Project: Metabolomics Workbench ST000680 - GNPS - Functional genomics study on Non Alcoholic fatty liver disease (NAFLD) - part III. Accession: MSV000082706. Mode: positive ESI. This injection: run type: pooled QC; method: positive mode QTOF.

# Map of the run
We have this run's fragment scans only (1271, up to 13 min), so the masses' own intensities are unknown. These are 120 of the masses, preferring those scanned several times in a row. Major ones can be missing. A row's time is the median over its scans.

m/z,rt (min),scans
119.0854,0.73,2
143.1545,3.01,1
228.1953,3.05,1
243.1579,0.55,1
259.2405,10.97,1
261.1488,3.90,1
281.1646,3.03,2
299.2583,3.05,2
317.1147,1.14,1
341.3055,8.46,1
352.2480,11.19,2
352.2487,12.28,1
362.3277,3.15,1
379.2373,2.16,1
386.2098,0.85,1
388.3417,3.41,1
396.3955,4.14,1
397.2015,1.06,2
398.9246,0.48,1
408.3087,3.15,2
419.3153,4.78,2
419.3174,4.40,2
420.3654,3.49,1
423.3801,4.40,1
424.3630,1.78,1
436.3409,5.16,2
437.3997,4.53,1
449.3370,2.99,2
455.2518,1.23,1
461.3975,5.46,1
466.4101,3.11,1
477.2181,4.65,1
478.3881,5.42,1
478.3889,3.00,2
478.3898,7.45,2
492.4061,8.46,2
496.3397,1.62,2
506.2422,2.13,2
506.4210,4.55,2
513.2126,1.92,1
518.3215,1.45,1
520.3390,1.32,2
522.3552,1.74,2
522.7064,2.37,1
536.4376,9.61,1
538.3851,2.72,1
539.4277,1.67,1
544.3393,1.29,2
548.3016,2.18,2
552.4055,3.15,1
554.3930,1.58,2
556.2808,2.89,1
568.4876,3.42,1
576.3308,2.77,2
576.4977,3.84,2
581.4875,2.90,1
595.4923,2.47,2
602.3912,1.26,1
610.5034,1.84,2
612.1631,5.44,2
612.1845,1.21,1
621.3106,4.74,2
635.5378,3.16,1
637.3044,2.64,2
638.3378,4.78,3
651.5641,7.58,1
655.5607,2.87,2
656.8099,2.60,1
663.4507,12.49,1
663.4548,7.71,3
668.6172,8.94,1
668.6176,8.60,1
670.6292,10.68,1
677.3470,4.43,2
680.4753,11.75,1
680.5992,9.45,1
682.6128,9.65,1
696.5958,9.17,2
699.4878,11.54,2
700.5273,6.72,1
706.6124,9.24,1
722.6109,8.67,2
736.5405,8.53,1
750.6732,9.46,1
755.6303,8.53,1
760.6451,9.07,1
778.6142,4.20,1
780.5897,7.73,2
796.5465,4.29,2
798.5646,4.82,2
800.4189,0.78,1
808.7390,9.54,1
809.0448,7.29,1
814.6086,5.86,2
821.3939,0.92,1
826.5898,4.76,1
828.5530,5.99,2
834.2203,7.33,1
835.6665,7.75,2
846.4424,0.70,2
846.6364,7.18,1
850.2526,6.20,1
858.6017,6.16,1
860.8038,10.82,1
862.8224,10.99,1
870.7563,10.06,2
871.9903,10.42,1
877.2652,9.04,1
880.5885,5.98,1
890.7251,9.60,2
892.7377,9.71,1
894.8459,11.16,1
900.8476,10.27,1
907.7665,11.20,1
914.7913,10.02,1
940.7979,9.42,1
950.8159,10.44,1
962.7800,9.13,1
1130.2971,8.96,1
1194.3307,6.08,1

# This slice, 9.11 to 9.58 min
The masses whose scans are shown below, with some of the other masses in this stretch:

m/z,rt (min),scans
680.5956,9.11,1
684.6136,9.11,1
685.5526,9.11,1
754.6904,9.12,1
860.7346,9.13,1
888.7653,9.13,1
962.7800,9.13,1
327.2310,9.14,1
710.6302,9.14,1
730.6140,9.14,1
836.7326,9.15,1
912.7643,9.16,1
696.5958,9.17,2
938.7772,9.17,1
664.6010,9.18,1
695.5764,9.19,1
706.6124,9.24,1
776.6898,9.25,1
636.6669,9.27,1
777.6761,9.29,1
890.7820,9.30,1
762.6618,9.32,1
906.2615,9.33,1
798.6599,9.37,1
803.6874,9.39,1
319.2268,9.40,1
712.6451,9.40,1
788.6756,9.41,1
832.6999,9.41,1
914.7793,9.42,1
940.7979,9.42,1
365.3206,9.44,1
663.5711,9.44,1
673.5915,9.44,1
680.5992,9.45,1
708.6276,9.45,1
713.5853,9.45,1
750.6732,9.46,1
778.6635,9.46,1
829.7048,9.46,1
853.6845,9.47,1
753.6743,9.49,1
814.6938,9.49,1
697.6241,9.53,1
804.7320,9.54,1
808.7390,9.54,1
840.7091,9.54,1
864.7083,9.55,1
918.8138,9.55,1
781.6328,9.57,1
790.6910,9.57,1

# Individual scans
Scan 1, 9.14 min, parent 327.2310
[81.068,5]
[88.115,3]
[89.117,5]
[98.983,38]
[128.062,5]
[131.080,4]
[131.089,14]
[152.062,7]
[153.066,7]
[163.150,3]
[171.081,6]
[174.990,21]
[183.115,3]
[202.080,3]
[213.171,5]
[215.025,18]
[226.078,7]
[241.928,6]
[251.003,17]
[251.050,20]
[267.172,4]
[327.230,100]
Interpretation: Tentative composition C22H31O2+. This spectrum alone may not be enough to confirm it.

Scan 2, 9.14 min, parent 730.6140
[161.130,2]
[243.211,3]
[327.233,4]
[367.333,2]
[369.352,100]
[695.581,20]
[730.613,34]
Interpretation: Probably CE 22:6;O, C49H76O3, as [M+NH4]+.
Peak formulas, by exact mass: 369.352 C27H45+ | 730.613 C49H80NO3+ (precursor)

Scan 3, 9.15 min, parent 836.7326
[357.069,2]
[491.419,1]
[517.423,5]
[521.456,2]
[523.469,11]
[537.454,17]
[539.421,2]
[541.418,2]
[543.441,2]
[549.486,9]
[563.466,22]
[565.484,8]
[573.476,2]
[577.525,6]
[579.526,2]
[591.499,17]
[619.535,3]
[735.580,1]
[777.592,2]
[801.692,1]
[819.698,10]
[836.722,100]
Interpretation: The ion is C51H98NO7+. Class: Glycerolipids.
Peak formulas, by exact mass: 521.456 C33H61O4+ | 523.469 C33H63O4+ | 549.486 C35H65O4+ | 563.466 C35H63O5+ | 565.484 C35H65O5+ | 591.499 C37H67O5+ | 801.692 C51H93O6+ loss of H2O + NH3

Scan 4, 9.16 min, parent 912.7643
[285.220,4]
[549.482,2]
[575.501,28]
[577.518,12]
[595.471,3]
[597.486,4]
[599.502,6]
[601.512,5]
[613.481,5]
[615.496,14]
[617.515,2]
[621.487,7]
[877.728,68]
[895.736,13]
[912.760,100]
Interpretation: Tentative composition C57H102NO7+.
Peak formulas, by exact mass: 285.220 C20H29O+ | 575.501 C37H67O4+ | 577.518 C37H69O4+ | 595.471 C39H63O4+ | 597.486 C39H65O4+ | 599.502 C39H67O4+ | 613.481 C39H65O5+ | 615.496 C39H67O5+ | 877.728 C57H97O6+ loss of H2O + NH3 | 895.736 C57H99O7+ loss of NH3 | 912.760 C57H102NO7+ (precursor)

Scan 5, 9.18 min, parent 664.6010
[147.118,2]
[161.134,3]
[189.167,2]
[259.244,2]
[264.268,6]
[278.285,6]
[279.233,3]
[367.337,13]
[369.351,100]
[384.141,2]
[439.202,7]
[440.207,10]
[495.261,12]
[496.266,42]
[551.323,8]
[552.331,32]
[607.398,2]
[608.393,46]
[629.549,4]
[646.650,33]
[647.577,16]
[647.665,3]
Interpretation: Lipid: CE 18:3 (C45H74O2, [M+NH4]+). Double-bond position and branching are not determined.
Peak formulas, by exact mass: 264.268 C18H34N+ | 278.285 C19H36N+ | 367.337 C27H43+ | 369.351 C27H45+ | 647.577 C45H75O2+ loss of NH3

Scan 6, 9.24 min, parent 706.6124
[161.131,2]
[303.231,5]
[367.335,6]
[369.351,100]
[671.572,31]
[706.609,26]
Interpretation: [M+NH4]+ of CE 20:4;O, C47H76O3.
Peak formulas, by exact mass: 303.231 C20H31O2+ | 367.335 C27H43+ | 369.351 C27H45+ | 671.572 C47H75O2+ loss of H2O + NH3 | 706.609 C47H80NO3+ (precursor)

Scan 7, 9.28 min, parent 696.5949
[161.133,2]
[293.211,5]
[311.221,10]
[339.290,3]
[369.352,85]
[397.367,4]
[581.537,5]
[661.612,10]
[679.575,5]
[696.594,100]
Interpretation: C45H78NO4+; most likely C45H74O4 as [M+NH4]+. No structure assigned. Class: Steroids and steroid derivatives.
Peak formulas, by exact mass: 293.211 C18H29O3+ | 311.221 C18H31O4+ | 369.352 C27H45+ | 397.367 C25H49O3+ | 696.594 C45H78NO4+ (precursor)

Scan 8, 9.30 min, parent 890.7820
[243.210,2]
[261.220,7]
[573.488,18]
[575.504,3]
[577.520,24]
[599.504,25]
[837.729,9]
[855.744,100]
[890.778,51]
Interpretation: C55H104NO7+; most likely C55H100O7 as [M+NH4]+. No structure assigned. Class: Glycerolipids.
Peak formulas, by exact mass: 261.220 C18H29O+ | 573.488 C37H65O4+ | 577.520 C37H69O4+ | 837.729 C55H97O5+ loss of 2 H2O + NH3 | 855.744 C55H99O6+ loss of H2O + NH3 | 890.778 C55H104NO7+ (precursor)

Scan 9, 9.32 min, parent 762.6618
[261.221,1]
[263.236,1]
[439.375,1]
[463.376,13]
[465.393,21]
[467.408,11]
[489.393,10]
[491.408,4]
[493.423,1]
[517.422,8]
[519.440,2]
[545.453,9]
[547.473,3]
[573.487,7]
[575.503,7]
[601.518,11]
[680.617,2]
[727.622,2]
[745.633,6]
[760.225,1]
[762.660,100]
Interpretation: [M+NH4]+ of TG 44:3, C47H84O6 (rule-based lipid annotation).
Peak formulas, by exact mass: 261.221 C18H29O+ | 463.376 C29H51O4+ | 465.393 C29H53O4+ | 467.408 C29H55O4+ | 489.393 C31H53O4+ | 491.408 C31H55O4+ | 517.422 C33H57O4+ | 519.440 C33H59O4+ | 545.453 C35H61O4+ | 547.473 C35H63O4+ | 573.487 C37H65O4+ | 575.503 C37H67O4+ | 601.518 C39H69O4+ | 680.617 C42H82NO5+ loss of C5H6O | 727.622 C47H83O5+ loss of H2O + NH3 | 745.633 C47H85O6+ loss of NH3 | 762.660 C47H88NO6+ (precursor)

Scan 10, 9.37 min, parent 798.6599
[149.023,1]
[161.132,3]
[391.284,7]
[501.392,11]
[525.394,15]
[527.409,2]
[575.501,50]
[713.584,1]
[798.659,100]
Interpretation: Tentative composition C50H88NO6+.
Peak formulas, by exact mass: 161.132 C12H17+ | 391.284 C24H39O4+ | 501.392 C32H53O4+ | 525.394 C34H53O4+ | 527.409 C34H55O4+ | 575.501 C37H67O4+ | 798.659 C50H88NO6+ (precursor)

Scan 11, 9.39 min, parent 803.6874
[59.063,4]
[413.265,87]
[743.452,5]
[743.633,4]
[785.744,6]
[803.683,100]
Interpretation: Tentative composition C49H91N2O6+. Another ion of the same compound would help confirm this.
Peak formulas, by exact mass: 743.633 C46H83N2O5+ loss of C3H8O | 803.683 C49H91N2O6+ (precursor)

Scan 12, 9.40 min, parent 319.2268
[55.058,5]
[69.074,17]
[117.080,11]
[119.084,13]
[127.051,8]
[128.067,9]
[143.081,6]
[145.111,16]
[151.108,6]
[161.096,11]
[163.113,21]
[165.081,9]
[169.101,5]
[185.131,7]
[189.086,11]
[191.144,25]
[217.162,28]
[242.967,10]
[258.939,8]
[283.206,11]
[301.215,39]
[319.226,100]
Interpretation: C20H31O3+; most likely C20H30O3 as [M+H]+. No structure assigned.

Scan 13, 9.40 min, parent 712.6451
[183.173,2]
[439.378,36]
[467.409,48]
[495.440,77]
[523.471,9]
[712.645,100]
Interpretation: [M+NH4]+ of TG 40:0, C43H82O6 (rule-based lipid annotation). Sum composition; the individual chains are not resolved.
Peak formulas, by exact mass: 439.378 C27H51O4+ | 467.409 C29H55O4+ | 495.440 C31H59O4+ | 523.471 C33H63O4+ | 712.645 C43H86NO6+ (precursor)

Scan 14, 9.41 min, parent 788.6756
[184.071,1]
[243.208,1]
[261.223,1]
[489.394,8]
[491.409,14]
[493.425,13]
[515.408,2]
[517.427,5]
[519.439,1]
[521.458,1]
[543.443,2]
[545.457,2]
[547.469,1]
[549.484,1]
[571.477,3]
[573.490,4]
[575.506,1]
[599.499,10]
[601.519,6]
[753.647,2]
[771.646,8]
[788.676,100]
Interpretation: Lipid: TG 46:4 (C49H86O6, [M+NH4]+). Only the total of carbons and double bonds is known.
Peak formulas, by exact mass: 489.394 C31H53O4+ | 491.409 C31H55O4+ | 493.425 C31H57O4+ | 515.408 C33H55O4+ | 517.427 C33H57O4+ | 519.439 C33H59O4+ | 521.458 C33H61O4+ | 543.443 C35H59O4+ | 545.457 C35H61O4+ | 547.469 C35H63O4+ | 573.490 C37H65O4+ | 599.499 C39H67O4+ | 601.519 C39H69O4+ | 771.646 C49H87O6+ loss of NH3 | 788.676 C49H90NO6+ (precursor)

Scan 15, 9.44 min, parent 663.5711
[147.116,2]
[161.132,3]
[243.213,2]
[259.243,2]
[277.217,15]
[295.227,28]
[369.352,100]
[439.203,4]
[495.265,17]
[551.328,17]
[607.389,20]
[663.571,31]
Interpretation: C45H75O3+; most likely C45H74O3 as [M+H]+. No structure assigned. Class: Steroids and steroid derivatives.
Peak formulas, by exact mass: 277.217 C18H29O2+ | 295.227 C18H31O3+ | 369.352 C27H45+ | 663.571 C45H75O3+ (precursor)

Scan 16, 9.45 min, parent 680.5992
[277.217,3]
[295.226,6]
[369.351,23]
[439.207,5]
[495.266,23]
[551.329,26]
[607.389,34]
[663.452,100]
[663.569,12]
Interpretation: Elutes with scan 15, and together they fit one molecule, C45H74O3, as [M+H]+ there and [M+NH4]+ here. So this ion is probably C45H78NO3+.

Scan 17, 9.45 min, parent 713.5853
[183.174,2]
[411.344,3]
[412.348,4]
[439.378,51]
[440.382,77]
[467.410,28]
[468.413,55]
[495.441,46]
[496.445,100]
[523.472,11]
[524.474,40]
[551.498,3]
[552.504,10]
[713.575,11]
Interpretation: Tentative composition C47H78NaO3+. Another ion of the same compound would help confirm this. Much of the strong signal is not assigned to this ion.

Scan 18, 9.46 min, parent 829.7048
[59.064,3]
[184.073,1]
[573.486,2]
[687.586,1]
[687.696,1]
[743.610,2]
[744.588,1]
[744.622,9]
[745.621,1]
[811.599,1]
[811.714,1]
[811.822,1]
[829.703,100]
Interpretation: The ion is C51H93N2O6+. Another ion of the same compound would help confirm this.
Peak formulas, by exact mass: 687.696 C47H91O2+ | 744.622 C47H84O6+• | 745.621 C49H81N2O3+ | 829.703 C51H93N2O6+ (precursor)

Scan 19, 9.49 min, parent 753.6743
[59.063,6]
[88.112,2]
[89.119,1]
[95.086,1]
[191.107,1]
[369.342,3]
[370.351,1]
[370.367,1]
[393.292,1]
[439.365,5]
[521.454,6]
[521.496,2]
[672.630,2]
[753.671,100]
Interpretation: Small ions: 95.086 C7H11+, 88.112 C5H14N+.

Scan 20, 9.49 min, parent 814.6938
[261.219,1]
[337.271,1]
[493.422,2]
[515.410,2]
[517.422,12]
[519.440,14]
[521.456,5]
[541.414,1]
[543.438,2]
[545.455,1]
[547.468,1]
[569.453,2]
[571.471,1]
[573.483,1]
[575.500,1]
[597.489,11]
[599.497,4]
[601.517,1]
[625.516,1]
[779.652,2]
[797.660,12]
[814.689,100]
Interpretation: Lipid: TG 48:5 (C51H88O6, [M+NH4]+). Sum composition; the individual chains are not resolved.
Peak formulas, by exact mass: 261.219 C18H29O+ | 493.422 C31H57O4+ | 515.410 C33H55O4+ | 517.422 C33H57O4+ | 519.440 C33H59O4+ | 521.456 C33H61O4+ | 543.438 C35H59O4+ | 545.455 C35H61O4+ | 547.468 C35H63O4+ | 569.453 C37H61O4+ | 571.471 C37H63O4+ | 575.500 C37H67O4+ | 597.489 C39H65O4+ | 601.517 C39H69O4+ | 625.516 C41H69O4+ | 779.652 C51H87O5+ loss of H2O + NH3 | 797.660 C51H89O6+ loss of NH3 | 814.689 C51H92NO6+ (precursor)

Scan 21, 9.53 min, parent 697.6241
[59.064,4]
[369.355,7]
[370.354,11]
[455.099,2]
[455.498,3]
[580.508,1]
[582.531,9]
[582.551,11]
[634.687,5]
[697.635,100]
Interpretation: Tentative composition C45H81N2O3+. Another ion of the same compound would help confirm this.

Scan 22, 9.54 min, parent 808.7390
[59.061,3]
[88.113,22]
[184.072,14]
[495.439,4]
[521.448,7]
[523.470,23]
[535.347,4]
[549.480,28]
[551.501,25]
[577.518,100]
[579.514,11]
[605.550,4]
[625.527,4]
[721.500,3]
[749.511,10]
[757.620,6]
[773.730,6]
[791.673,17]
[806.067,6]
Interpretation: The ion is C50H98NO6+. Class: Glycerolipids.
Peak formulas, by exact mass: 495.439 C31H59O4+ | 523.470 C33H63O4+ | 551.501 C35H67O4+ | 577.518 C37H69O4+ | 605.550 C39H73O4+

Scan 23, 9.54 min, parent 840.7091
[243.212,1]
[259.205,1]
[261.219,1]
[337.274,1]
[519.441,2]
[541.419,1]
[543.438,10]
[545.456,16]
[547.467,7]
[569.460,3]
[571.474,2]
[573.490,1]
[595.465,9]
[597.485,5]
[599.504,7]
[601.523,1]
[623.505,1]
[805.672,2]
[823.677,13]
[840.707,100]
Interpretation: [M+NH4]+ of TG 50:6, C53H90O6 (rule-based lipid annotation). Only the total of carbons and double bonds is known.
Peak formulas, by exact mass: 261.219 C18H29O+ | 337.274 C21H37O3+ | 519.441 C33H59O4+ | 543.438 C35H59O4+ | 545.456 C35H61O4+ | 571.474 C37H63O4+ | 573.490 C37H65O4+ | 597.485 C39H65O4+ | 599.504 C39H67O4+ | 623.505 C41H67O4+ | 805.672 C53H89O5+ loss of H2O + NH3 | 823.677 C53H91O6+ loss of NH3 | 840.707 C53H94NO6+ (precursor)

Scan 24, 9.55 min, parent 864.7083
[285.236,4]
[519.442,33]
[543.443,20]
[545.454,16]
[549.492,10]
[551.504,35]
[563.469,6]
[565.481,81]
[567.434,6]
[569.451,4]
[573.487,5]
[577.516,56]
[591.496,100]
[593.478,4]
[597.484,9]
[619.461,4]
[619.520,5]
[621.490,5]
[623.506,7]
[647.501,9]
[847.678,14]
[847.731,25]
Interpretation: The ion is C55H94NO6+. Class: Glycerolipids.
Peak formulas, by exact mass: 545.454 C35H61O4+ | 551.504 C35H67O4+ | 565.481 C35H65O5+ | 573.487 C37H65O4+ | 577.516 C37H69O4+ | 591.496 C37H67O5+ | 593.478 C36H65O6+ | 597.484 C39H65O4+ | 621.490 C41H65O4+ | 623.506 C41H67O4+ | 647.501 C43H67O4+ | 847.678 C55H91O6+ loss of NH3

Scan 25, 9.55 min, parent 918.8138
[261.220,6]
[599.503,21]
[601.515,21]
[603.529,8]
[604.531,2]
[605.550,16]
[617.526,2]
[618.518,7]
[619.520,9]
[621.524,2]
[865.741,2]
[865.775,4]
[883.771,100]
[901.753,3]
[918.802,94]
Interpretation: Tentative composition C57H108NO7+.
Peak formulas, by exact mass: 261.220 C18H29O+ | 601.515 C39H69O4+ | 605.550 C39H73O4+ | 883.771 C57H103O6+ loss of H2O + NH3 | 918.802 C57H108NO7+ (precursor)

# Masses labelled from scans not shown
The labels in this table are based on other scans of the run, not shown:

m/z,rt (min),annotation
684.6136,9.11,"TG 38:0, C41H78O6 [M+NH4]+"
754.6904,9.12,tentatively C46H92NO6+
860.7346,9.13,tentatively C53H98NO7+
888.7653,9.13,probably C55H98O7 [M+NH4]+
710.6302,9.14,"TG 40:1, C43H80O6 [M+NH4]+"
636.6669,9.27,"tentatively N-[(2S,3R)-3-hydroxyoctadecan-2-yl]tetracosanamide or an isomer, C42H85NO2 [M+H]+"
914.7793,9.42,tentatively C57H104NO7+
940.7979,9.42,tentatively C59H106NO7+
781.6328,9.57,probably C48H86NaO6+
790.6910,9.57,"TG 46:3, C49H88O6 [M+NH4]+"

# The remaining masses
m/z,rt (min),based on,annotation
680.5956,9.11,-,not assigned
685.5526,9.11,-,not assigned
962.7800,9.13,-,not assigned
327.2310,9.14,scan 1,tentatively C22H31O2+
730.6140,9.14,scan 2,"likely CE 22:6;O, C49H76O3 [M+NH4]+"
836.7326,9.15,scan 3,C51H98NO7+
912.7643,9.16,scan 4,tentatively C57H102NO7+
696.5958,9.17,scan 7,probably C45H74O4 [M+NH4]+
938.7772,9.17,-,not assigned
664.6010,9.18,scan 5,"CE 18:3, C45H74O2 [M+NH4]+"
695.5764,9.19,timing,probably [M+H-H2O]+ of the molecule that gives 730.6140 (likely CE 22:6;O)
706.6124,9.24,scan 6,"CE 20:4;O, C47H76O3 [M+NH4]+"
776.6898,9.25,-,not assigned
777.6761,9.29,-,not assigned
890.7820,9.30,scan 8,probably C55H100O7 [M+NH4]+
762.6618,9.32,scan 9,"TG 44:3, C47H84O6 [M+NH4]+"
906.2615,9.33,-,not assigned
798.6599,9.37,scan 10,tentatively C50H88NO6+
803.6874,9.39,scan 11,tentatively C49H91N2O6+
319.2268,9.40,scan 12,probably C20H30O3 [M+H]+
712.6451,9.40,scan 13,"TG 40:0, C43H82O6 [M+NH4]+"
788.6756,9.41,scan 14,"TG 46:4, C49H86O6 [M+NH4]+"
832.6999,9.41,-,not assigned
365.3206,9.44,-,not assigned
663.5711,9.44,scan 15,probably C45H74O3 [M+H]+
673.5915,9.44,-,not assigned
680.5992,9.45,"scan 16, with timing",probably [M+NH4]+ of the molecule that gives 663.5711 (C45H74O3)
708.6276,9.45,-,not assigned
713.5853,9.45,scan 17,tentatively C47H78NaO3+ (the spectrum may be mixed)
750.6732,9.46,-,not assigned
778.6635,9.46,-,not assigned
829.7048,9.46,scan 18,probably C51H93N2O6+
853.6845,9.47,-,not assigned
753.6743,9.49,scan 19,not assigned
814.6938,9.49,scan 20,"TG 48:5, C51H88O6 [M+NH4]+"
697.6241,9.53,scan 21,tentatively C45H81N2O3+
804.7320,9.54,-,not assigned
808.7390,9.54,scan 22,C50H98NO6+
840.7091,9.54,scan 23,"TG 50:6, C53H90O6 [M+NH4]+"
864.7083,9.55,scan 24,C55H94NO6+
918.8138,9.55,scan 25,tentatively C57H108NO7+

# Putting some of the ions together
- At 9.14 min, 2 masses probably come from one molecule, likely CE 22:6;O (C49H76O3): 730.6140 [M+NH4]+ and 695.5764 [M+H-H2O]+.
- At 9.44 min, 2 masses probably come from one molecule, C45H74O3: 663.5711 [M+H]+ and 680.5992 [M+NH4]+.